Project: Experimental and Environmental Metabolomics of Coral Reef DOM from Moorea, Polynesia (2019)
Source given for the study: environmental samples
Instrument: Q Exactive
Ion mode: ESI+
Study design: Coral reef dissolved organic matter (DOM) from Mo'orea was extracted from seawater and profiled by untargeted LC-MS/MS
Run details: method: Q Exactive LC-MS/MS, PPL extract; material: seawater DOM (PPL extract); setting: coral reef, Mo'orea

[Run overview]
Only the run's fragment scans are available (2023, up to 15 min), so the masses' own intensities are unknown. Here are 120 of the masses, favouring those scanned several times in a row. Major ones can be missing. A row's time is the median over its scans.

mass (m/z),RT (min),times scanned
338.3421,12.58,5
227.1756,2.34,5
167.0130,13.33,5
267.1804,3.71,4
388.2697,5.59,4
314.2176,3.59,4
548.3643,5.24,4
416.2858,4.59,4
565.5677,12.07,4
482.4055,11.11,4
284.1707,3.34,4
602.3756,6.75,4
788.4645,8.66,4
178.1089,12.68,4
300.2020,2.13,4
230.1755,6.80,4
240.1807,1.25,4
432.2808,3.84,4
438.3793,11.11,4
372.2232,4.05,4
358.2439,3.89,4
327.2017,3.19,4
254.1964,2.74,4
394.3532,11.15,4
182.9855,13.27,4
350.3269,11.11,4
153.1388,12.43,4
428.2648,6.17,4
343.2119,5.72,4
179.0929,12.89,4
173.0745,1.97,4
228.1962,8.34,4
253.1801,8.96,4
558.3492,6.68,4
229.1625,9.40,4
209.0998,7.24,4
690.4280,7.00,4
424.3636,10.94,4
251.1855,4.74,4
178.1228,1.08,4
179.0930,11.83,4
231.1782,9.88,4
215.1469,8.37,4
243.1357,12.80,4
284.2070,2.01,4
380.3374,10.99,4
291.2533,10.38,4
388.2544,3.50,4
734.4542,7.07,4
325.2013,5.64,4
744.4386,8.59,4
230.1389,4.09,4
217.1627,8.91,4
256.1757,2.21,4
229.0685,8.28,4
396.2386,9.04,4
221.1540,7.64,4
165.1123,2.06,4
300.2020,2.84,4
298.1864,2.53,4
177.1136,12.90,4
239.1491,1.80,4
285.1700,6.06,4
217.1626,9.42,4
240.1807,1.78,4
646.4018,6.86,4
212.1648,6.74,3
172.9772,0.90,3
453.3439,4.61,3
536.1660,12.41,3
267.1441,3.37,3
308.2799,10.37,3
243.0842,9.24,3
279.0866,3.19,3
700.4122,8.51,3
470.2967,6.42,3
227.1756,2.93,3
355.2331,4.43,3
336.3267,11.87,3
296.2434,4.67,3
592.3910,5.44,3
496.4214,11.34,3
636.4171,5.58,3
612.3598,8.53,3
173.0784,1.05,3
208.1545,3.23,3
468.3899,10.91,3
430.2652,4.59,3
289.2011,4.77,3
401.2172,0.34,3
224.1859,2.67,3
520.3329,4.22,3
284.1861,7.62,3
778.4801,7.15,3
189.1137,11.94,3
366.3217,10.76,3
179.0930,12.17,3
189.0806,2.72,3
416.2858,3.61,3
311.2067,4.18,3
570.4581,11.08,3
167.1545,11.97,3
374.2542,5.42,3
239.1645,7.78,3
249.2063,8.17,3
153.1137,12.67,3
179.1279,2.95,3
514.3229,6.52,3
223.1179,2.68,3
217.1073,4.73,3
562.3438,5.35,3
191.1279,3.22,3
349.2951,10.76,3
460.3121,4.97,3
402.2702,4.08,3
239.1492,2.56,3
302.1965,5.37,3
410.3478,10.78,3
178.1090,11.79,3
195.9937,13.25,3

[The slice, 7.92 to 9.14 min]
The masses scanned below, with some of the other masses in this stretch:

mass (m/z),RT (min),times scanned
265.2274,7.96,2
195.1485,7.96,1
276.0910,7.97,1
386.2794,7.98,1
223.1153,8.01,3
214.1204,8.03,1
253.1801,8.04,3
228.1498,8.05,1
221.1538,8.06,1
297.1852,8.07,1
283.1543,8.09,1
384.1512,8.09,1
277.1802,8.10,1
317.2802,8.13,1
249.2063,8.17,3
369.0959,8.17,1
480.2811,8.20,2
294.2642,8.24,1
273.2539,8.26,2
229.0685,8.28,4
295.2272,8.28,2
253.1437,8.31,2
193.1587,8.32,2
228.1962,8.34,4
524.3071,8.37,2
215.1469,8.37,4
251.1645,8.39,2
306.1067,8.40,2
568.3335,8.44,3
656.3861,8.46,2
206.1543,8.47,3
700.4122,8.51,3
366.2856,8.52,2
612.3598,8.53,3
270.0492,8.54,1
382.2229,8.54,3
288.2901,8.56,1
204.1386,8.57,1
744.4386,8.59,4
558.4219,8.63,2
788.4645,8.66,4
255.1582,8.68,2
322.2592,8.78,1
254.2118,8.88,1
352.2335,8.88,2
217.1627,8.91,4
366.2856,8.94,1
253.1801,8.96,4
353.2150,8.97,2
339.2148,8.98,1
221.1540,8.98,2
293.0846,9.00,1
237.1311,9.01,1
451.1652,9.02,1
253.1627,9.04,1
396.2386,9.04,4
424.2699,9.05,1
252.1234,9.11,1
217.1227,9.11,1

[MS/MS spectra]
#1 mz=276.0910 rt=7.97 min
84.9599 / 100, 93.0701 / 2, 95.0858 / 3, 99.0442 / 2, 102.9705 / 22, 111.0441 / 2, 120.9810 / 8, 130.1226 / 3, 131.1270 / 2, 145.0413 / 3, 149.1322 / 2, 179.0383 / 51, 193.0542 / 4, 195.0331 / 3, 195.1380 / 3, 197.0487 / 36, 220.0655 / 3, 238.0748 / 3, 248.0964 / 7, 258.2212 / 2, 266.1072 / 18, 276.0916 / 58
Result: Likely calcium adduct ion: CaC13H18NO3+.

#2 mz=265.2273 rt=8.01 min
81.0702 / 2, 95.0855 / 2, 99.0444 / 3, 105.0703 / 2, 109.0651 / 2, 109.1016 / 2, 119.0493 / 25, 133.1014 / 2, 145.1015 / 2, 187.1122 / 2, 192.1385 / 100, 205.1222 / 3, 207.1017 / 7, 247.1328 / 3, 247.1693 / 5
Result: Ion formula probably C16H29N2O+. This spectrum alone may not be enough to confirm it.
Peaks:
192.1385 = C12H18NO+ loss of C4H11N
119.0493 = C8H7O+

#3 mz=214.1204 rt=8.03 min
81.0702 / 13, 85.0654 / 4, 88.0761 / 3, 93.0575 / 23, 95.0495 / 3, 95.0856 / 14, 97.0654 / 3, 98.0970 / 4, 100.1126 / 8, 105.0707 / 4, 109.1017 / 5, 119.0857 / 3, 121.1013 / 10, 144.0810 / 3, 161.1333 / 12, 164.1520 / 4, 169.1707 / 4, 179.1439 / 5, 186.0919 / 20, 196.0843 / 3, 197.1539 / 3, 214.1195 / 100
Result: Ion formula probably C12H17NNaO+.
Peaks:
214.1195 = C12H17NNaO+ (precursor)
161.1333 = C12H17+ loss of NNaO
144.0810 = C10H10N+
121.1013 = C9H13+ loss of C3H4NNaO
119.0857 = C9H11+ loss of C3H6NNaO
109.1017 = C8H13+ loss of C4H4NNaO
105.0707 = C8H9+ loss of C4H8NNaO
100.1126 = C6H14N+ loss of C6H3NaO
98.0970 = C6H12N+ loss of C6H5NaO
97.0654 = C6H9O+ loss of C6H8NNa
95.0856 = C7H11+ loss of C5H6NNaO
95.0495 = C6H7O+ loss of C6H10NNa
93.0575 = C6H7N+•
88.0761 = C4H10NO+ loss of C8H7Na
85.0654 = C5H9O+ loss of C7H8NNa
81.0702 = C6H9+ loss of C6H8NNaO

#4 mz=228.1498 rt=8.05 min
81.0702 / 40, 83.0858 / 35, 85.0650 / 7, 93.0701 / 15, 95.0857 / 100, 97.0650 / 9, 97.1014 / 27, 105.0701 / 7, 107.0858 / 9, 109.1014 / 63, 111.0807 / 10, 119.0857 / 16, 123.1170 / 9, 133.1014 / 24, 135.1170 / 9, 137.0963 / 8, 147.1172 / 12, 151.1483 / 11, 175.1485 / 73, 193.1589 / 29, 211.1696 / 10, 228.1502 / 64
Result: Ion formula probably C14H18N3+.
Peaks:
228.1502 = C14H18N3+ (precursor)
147.1172 = C11H15+ loss of C3H3N3
135.1170 = C10H15+ loss of C4H3N3
133.1014 = C10H13+ loss of C4H5N3
123.1170 = C9H15+ loss of C5H3N3
119.0857 = C9H11+ loss of C5H7N3
109.1014 = C8H13+ loss of C6H5N3
107.0858 = C8H11+ loss of C6H7N3
105.0701 = C8H9+ loss of C6H9N3
97.1014 = C7H13+ loss of C7H5N3
95.0857 = C7H11+ loss of C7H7N3
93.0701 = C7H9+ loss of C7H9N3
83.0858 = C6H11+ loss of C8H7N3
81.0702 = C6H9+ loss of C8H9N3

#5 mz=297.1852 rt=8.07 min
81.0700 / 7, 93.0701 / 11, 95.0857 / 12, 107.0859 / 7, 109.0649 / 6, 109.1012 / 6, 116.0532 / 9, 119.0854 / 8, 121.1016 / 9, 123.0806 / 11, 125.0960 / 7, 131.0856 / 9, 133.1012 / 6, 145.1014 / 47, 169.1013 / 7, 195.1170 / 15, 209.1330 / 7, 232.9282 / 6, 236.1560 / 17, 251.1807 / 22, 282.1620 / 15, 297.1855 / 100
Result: Ion formula C20H25O2+; adduct and structure open. Class: Prenol lipids.
Peaks:
297.1855 = C20H25O2+ (precursor)
282.1620 = C19H22O2+•
251.1807 = C19H23+ loss of CH2O2
236.1560 = C18H20+•
209.1330 = C16H17+ loss of C4H8O2
195.1170 = C15H15+ loss of C5H10O2
169.1013 = C13H13+ loss of C7H12O2
145.1014 = C11H13+ loss of C9H12O2
133.1012 = C10H13+ loss of C10H12O2
131.0856 = C10H11+ loss of C10H14O2
125.0960 = C8H13O+ loss of C12H12O
123.0806 = C8H11O+ loss of C12H14O
121.1016 = C9H13+ loss of C11H12O2
119.0854 = C9H11+ loss of C11H14O2
109.1012 = C8H13+ loss of C12H12O2
109.0649 = C7H9O+ loss of C13H16O
107.0859 = C8H11+ loss of C12H14O2
95.0857 = C7H11+
93.0701 = C7H9+
81.0700 = C6H9+

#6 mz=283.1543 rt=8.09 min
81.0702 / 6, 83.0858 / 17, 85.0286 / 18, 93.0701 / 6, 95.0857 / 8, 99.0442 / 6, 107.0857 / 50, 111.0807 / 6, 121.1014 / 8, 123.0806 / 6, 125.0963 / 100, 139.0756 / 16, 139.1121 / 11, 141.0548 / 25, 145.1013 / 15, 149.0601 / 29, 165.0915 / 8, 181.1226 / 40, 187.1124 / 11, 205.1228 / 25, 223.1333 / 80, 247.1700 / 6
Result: Ion C15H23O5+, likely [M+H]+ of C15H22O5; structure open.
Peaks:
223.1333 = C13H19O3+ loss of C2H4O2
205.1228 = C13H17O2+ loss of C2H6O3
187.1124 = C13H15O+
181.1226 = C11H17O2+ loss of C4H6O3
165.0915 = C10H13O2+ loss of C5H10O3
149.0601 = C9H9O2+ loss of C6H14O3
145.1013 = C11H13+ loss of C4H10O5
141.0548 = C7H9O3+ loss of C8H14O2
139.1121 = C9H15O+ loss of C6H8O4
139.0756 = C8H11O2+ loss of C7H12O3
125.0963 = C8H13O+ loss of C7H10O4
123.0806 = C8H11O+ loss of C7H12O4
121.1014 = C9H13+ loss of C6H10O5
111.0807 = C7H11O+ loss of C8H12O4
107.0857 = C8H11+ loss of C7H12O5
99.0442 = C5H7O2+ loss of C10H16O3
95.0857 = C7H11+ loss of C8H12O5
93.0701 = C7H9+ loss of C8H14O5
85.0286 = C4H5O2+ loss of C11H18O3
83.0858 = C6H11+
81.0702 = C6H9+

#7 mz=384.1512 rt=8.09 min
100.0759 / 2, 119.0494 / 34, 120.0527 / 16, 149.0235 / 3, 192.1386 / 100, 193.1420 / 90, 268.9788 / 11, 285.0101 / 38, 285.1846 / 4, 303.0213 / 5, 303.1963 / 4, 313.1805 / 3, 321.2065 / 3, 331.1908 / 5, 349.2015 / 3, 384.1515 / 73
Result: Reads as siloxane background ion. A better scan would help confirm this.

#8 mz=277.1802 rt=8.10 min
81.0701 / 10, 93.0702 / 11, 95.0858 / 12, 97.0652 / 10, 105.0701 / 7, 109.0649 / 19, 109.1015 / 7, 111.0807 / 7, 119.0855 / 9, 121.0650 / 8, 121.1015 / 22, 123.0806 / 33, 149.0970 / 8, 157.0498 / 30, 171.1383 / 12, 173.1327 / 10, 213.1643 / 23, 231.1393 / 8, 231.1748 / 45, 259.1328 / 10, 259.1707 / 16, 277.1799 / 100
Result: [M+H]+ of C17H24O3; best candidate, uncertain: 13-Keto-8(14)-Podocarpen-18-oic acid, CC1(C(=O)O)CCCC2(C)C3CCC(=O)C=C3CCC12.
Ranked candidates for C17H24O3 [M+H]+:
13-Keto-8(14)-Podocarpen-18-oic acid, CC1(C(=O)O)CCCC2(C)C3CCC(=O)C=C3CCC12 (57%)
CC1(C(=O)O)CCC2C(CCC3=CC(=O)CCC32C)C1 (4%)
CC(C)=C1CC(C)(C(=O)O)C23CCCC12CC(=O)CC3 (3%)
none of these (36%)
Peaks:
277.1799 = C17H25O3+ (precursor)
231.1748 = C16H23O+ loss of CH2O2
231.1393 = C15H19O2+ loss of C2H6O
213.1643 = C16H21+ loss of CH2O2 + H2O
173.1327 = C13H17+ loss of C4H8O3
171.1383 = C10H19O2+ loss of C7H6O
149.0970 = C10H13O+ loss of C7H12O2
123.0806 = C8H11O+ loss of C9H14O2
121.1015 = C9H13+ loss of C8H12O3
121.0650 = C8H9O+ loss of C9H16O2
119.0855 = C9H11+ loss of C8H14O3
111.0807 = C7H11O+ loss of C10H14O2
109.1015 = C8H13+ loss of C9H12O3
109.0649 = C7H9O+ loss of C10H16O2
105.0701 = C8H9+ loss of C9H16O3
97.0652 = C6H9O+ loss of C11H16O2
95.0858 = C7H11+ loss of C10H14O3
93.0702 = C7H9+ loss of C10H16O3
81.0701 = C6H9+ loss of C11H16O3

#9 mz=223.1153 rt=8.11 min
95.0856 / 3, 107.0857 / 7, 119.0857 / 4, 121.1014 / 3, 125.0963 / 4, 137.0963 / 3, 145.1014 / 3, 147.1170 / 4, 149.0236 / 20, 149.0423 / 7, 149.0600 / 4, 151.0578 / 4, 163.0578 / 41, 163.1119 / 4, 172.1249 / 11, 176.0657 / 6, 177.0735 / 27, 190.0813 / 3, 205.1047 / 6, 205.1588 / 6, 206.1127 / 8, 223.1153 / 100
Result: Ion formula C13H19OS+; adduct and structure open. A better scan would help confirm this.
Peaks:
223.1153 = C13H19OS+ (precursor)
206.1127 = C13H18S+•
205.1047 = C13H17S+ loss of H2O
177.0735 = C11H13S+ loss of C2H6O
176.0657 = C11H12S+•
172.1249 = C13H16+•
163.1119 = C11H15O+ loss of C2H4S
163.0578 = C10H11S+ loss of C3H8O
151.0578 = C9H11S+ loss of C4H8O
149.0423 = C9H9S+ loss of C4H10O
147.1170 = C11H15+ loss of C2H4OS
145.1014 = C11H13+ loss of C2H6OS
137.0963 = C9H13O+ loss of C4H6S
125.0963 = C8H13O+ loss of C5H6S
121.1014 = C9H13+ loss of C4H6OS
119.0857 = C9H11+ loss of C4H8OS
107.0857 = C8H11+ loss of C5H8OS
95.0856 = C7H11+ loss of C6H8OS

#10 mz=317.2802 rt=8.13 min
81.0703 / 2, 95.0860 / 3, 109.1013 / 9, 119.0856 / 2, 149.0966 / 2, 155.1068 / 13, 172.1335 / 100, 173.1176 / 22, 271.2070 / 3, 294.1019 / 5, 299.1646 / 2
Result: Ion formula probably C17H37N2O3+. Another ion of the same compound would help confirm this.
Peaks:
173.1176 = C9H17O3+ loss of C8H20N2
172.1335 = C9H18NO2+ loss of C8H19NO
155.1068 = C9H15O2+
109.1013 = C8H13+

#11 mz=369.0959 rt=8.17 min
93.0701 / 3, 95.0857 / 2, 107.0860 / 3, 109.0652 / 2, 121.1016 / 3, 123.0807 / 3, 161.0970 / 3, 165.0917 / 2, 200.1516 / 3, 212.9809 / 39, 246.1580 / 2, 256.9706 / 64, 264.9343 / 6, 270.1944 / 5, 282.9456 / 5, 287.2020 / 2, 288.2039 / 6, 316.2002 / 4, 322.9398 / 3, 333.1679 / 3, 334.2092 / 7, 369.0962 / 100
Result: Low-mass fragments fit 123.0807 C8H11O+, 107.0860 C8H11+.

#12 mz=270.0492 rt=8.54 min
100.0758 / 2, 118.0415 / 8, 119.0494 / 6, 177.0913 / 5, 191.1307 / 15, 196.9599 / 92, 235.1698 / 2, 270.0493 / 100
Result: Ion C12H17BrNO+, likely [M+H]+ of C12H16BrNO; structure open. Class: Benzene and substituted derivatives.
Ranked candidates for C12H16BrNO [M+H]+:
4-(bromomethyl)-N,N-diethylbenzamide, CCN(CC)C(=O)c1ccc(CBr)cc1 (45%)
none of these (55%)
Peaks:
270.0493 = C12H17BrNO+ (precursor)
196.9599 = C8H6BrO+ loss of C4H11N
191.1307 = C12H17NO+•
119.0494 = C8H7O+ loss of C4H10BrN

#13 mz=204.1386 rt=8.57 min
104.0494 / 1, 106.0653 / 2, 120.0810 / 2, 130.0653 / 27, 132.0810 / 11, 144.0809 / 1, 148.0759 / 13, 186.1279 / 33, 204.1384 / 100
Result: Ion C13H18NO+, likely [M+H]+ of C13H17NO; structure open.
Peaks:
204.1384 = C13H18NO+ (precursor)
186.1279 = C13H16N+ loss of H2O
148.0759 = C9H10NO+ loss of C4H8
132.0810 = C9H10N+ loss of C4H8O
130.0653 = C9H8N+ loss of C4H10O
120.0810 = C8H10N+ loss of C5H8O
106.0653 = C7H8N+ loss of C6H10O

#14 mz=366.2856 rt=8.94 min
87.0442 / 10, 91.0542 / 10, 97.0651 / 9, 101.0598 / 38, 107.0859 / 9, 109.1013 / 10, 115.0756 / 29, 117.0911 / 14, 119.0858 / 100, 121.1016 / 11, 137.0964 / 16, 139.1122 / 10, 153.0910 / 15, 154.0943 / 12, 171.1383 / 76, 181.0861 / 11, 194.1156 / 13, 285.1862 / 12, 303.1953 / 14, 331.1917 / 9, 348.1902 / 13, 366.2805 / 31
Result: Ion formula probably C18H40NO6+. A better scan would help confirm this.
Peaks:
181.0861 = C10H13O3+
171.1383 = C10H19O2+
153.0910 = C9H13O2+
139.1122 = C9H15O+
137.0964 = C9H13O+
121.1016 = C9H13+
119.0858 = C9H11+
117.0911 = C6H13O2+
115.0756 = C6H11O2+
109.1013 = C8H13+
107.0859 = C8H11+
101.0598 = C5H9O2+
97.0651 = C6H9O+
91.0542 = C7H7+
87.0442 = C4H7O2+

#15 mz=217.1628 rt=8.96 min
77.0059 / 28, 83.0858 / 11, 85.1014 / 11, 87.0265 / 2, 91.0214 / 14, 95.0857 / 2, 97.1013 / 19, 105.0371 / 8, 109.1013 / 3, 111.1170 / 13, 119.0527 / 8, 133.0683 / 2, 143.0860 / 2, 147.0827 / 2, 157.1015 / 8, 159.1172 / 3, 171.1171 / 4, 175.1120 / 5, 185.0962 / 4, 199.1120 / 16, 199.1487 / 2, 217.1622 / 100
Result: Ion C12H25OS+, likely [M+H]+ of C12H24OS; structure open. A better scan would help confirm this.
Peaks:
217.1622 = C12H25OS+ (precursor)
133.0683 = C6H13OS+ loss of C6H12
119.0527 = C5H11OS+ loss of C7H14
111.1170 = C8H15+ loss of C4H10OS
109.1013 = C8H13+
105.0371 = C4H9OS+ loss of C8H16
97.1013 = C7H13+ loss of C5H12OS
95.0857 = C7H11+
91.0214 = C3H7OS+ loss of C9H18
87.0265 = C4H7S+ loss of C8H18O
85.1014 = C6H13+ loss of C6H12OS
83.0858 = C6H11+ loss of C6H14OS
77.0059 = C2H5OS+ loss of C10H20

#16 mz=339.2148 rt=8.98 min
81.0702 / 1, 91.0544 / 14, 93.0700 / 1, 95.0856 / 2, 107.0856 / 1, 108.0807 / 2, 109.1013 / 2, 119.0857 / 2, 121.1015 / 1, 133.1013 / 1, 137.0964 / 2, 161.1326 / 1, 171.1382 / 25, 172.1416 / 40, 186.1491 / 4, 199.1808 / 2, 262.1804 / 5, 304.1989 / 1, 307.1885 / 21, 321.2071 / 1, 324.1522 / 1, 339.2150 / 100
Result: Precursor loses CH4O to 307.1885. Low-mass fragments fit 171.1382 C10H19O2+, 137.0964 C9H13O+, 109.1013 C8H13+, 91.0544 C7H7+. Commonly read as 91.0544 (benzyl or tropylium), though other structures fit.

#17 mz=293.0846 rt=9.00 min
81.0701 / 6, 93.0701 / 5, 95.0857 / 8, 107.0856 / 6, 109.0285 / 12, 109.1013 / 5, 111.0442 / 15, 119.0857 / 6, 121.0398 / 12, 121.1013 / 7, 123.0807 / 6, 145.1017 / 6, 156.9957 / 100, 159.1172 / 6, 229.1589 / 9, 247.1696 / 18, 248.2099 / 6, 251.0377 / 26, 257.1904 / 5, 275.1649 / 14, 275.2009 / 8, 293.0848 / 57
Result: [M+H]+ of C15H16O4S; probably 4-((4-Isopropoxyphenyl)sulfonyl)phenol, CC(C)Oc1ccc(S(=O)(=O)c2ccc(O)cc2)cc1 or a near isomer. Class: Benzene and substituted derivatives.
Ranked candidates for C15H16O4S [M+H]+:
4-((4-Isopropoxyphenyl)sulfonyl)phenol, CC(C)Oc1ccc(S(=O)(=O)c2ccc(O)cc2)cc1 (34%)
none of these (66%)
Peaks:
293.0848 = C15H17O4S+ (precursor)
251.0377 = C12H11O4S+ loss of C3H6
159.1172 = C12H15+ loss of C3H2O4S
156.9957 = C6H5O3S+ loss of C9H12O
145.1017 = C11H13+ loss of C4H4O4S
123.0807 = C8H11O+ loss of C7H6O3S
121.1013 = C9H13+ loss of C6H4O4S
119.0857 = C9H11+ loss of C6H6O4S
111.0442 = C6H7O2+ loss of C9H10O2S
109.1013 = C8H13+ loss of C7H4O4S
109.0285 = C6H5O2+ loss of C9H12O2S
107.0856 = C8H11+ loss of C7H6O4S
95.0857 = C7H11+ loss of C8H6O4S
93.0701 = C7H9+
81.0701 = C6H9+

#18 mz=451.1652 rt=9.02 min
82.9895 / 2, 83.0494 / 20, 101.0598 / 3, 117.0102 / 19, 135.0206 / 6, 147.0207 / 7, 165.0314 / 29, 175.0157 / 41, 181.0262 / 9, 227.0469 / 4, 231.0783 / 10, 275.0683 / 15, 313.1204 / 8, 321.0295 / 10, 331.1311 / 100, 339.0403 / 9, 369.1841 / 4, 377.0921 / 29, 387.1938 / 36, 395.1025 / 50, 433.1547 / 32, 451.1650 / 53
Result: Precursor loses H2O to 433.1547, C4H8 to 395.1025. Formula candidates: C19H33O8P2+ 0.83; C24H29NaO5P+ 0.09. The first would be C19H32O8P2 as [M+H]+. Assuming C19H33O8P2+: assigned product ions: 433.1547 C19H31O7P2+, 395.1025 C15H25O8P2+, 377.0921 C15H23O7P2+, 339.0403 C11H17O8P2+, 321.0295 C11H15O7P2+, 313.1204 C15H22O5P+, 231.0783 C10H16O4P+, 227.0469 C10H12O4P+, 181.0262 C5H10O5P+, 175.0157 C6H8O4P+, 165.0314 C5H10O4P+, 147.0207 C5H8O3P+, 135.0206 C4H8O3P+, 83.0494 C5H7O+.

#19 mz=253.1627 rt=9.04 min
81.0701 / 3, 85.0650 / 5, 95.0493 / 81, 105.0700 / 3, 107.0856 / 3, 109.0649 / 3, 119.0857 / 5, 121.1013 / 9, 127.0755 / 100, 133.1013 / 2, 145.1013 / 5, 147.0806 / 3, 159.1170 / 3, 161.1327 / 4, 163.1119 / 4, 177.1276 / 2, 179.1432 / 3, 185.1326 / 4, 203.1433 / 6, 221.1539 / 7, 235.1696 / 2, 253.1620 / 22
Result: Low-mass fragments fit 121.1013 C9H13+, 95.0493 C6H7O+.

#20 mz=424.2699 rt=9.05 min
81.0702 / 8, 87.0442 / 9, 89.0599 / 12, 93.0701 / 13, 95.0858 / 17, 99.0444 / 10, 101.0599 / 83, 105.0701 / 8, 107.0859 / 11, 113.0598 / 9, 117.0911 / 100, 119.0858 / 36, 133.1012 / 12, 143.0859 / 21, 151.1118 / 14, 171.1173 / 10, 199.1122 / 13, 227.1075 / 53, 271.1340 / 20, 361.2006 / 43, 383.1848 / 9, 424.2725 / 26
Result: Ion C23H38NO6+, likely [M+NH4]+ of C23H34O6; structure open.
Peaks:
424.2725 = C23H38NO6+ (precursor)
361.2006 = C21H29O5+
227.1075 = C15H15O2+
199.1122 = C14H15O+
171.1173 = C13H15+
151.1118 = C10H15O+
143.0859 = C11H11+
133.1012 = C10H13+
119.0858 = C9H11+
117.0911 = C6H13O2+
113.0598 = C6H9O2+
107.0859 = C8H11+
105.0701 = C8H9+
101.0599 = C5H9O2+
99.0444 = C5H7O2+
95.0858 = C7H11+
93.0701 = C7H9+
87.0442 = C4H7O2+
81.0702 = C6H9+

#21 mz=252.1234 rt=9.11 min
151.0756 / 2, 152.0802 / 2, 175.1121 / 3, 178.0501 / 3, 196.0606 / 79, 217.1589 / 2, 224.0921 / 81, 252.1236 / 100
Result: [M+H]+ of C13H17NO4, probably CCOC(=O)c1cc(C(=O)OCC)c(C)nc1C. Class: Pyridines and derivatives.
Ranked candidates for C13H17NO4 [M+H]+:
CCOC(=O)c1cc(C(=O)OCC)c(C)nc1C (73%)
diethyl 2-ethylpyridine-3,5-dicarboxylate, CCOC(=O)c1cnc(CC)c(C(=O)OCC)c1 (8%)
none of these (19%)
Peaks:
252.1236 = C13H18NO4+ (precursor)
224.0921 = C11H14NO4+ loss of C2H4
196.0606 = C9H10NO4+ loss of C4H8

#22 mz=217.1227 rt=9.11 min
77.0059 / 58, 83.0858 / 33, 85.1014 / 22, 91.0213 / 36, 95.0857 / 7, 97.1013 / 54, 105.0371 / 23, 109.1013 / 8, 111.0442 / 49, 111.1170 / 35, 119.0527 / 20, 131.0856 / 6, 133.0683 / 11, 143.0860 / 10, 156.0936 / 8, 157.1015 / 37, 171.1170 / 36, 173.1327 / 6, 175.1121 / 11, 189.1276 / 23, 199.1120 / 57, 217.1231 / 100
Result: Ion formula C14H17O2+; adduct and structure open.
Peaks:
217.1231 = C14H17O2+ (precursor)
199.1120 = C14H15O+ loss of H2O
189.1276 = C13H17O+ loss of CO
175.1121 = C12H15O+ loss of C2H2O
173.1327 = C13H17+ loss of CO2
171.1170 = C13H15+ loss of CH2O2
157.1015 = C12H13+ loss of C2H4O2
156.0936 = C12H12+•
143.0860 = C11H11+ loss of C3H6O2
131.0856 = C10H11+ loss of C4H6O2
111.0442 = C6H7O2+ loss of C8H10
109.1013 = C8H13+ loss of C6H4O2
97.1013 = C7H13+ loss of C7H4O2
95.0857 = C7H11+ loss of C7H6O2
85.1014 = C6H13+ loss of C8H4O2
83.0858 = C6H11+ loss of C8H6O2

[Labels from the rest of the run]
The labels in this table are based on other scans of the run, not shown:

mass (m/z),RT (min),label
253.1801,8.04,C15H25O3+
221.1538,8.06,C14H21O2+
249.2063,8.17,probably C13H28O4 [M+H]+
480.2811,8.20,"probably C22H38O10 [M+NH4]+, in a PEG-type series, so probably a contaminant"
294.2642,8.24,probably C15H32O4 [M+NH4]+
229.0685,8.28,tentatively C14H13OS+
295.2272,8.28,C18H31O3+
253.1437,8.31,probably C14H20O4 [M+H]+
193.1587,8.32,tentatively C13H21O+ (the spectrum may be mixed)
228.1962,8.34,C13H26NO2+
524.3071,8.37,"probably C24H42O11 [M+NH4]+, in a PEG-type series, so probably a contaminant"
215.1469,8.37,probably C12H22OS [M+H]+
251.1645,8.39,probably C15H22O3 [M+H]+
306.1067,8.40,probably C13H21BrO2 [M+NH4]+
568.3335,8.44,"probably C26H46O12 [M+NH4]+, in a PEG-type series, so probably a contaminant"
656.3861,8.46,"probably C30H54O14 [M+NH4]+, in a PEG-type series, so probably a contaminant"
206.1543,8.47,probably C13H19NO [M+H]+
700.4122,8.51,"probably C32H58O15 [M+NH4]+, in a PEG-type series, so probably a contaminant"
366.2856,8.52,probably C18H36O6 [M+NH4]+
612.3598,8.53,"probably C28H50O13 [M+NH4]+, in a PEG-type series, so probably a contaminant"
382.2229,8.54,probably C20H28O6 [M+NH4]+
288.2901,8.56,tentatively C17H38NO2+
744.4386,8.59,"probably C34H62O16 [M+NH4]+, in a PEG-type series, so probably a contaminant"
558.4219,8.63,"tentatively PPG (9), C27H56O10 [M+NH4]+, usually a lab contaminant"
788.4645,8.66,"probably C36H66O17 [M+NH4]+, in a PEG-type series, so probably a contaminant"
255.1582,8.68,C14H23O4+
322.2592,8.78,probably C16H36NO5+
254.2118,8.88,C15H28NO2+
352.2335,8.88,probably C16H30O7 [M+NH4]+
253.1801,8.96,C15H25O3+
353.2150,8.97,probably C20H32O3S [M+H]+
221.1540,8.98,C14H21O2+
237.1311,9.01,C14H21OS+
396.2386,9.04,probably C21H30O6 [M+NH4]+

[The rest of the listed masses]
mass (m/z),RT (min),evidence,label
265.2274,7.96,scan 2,tentatively C16H29N2O+
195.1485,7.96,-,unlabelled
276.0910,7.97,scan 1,probably a calcium adduct ion
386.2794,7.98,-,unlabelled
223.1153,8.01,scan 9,probably C13H19OS+
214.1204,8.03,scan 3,tentatively C12H17NNaO+
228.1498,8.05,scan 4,tentatively C14H18N3+
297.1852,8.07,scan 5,C20H25O2+
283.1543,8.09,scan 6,probably C15H22O5 [M+H]+
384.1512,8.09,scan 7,probably a siloxane background ion
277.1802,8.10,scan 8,"tentatively 13-Keto-8(14)-Podocarpen-18-oic acid, C17H24O3 [M+H]+"
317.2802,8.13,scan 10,tentatively C17H37N2O3+
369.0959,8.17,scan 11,unlabelled
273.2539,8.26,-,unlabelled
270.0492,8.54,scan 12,probably C12H16BrNO [M+H]+
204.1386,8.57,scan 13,probably C13H17NO [M+H]+
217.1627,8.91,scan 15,probably C12H24OS [M+H]+
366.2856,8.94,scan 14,tentatively C18H40NO6+
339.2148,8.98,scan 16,unlabelled
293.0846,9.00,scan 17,"likely 4-((4-Isopropoxyphenyl)sulfonyl)phenol or an isomer, C15H16O4S [M+H]+, usually a lab contaminant"
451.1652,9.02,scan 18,unlabelled
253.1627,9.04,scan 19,unlabelled
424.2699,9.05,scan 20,probably C23H34O6 [M+NH4]+
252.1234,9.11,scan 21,"likely CCOC(=O)c1cc(C(=O)OCC)c(C)nc1C, C13H17NO4 [M+H]+"
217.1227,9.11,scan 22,C14H17O2+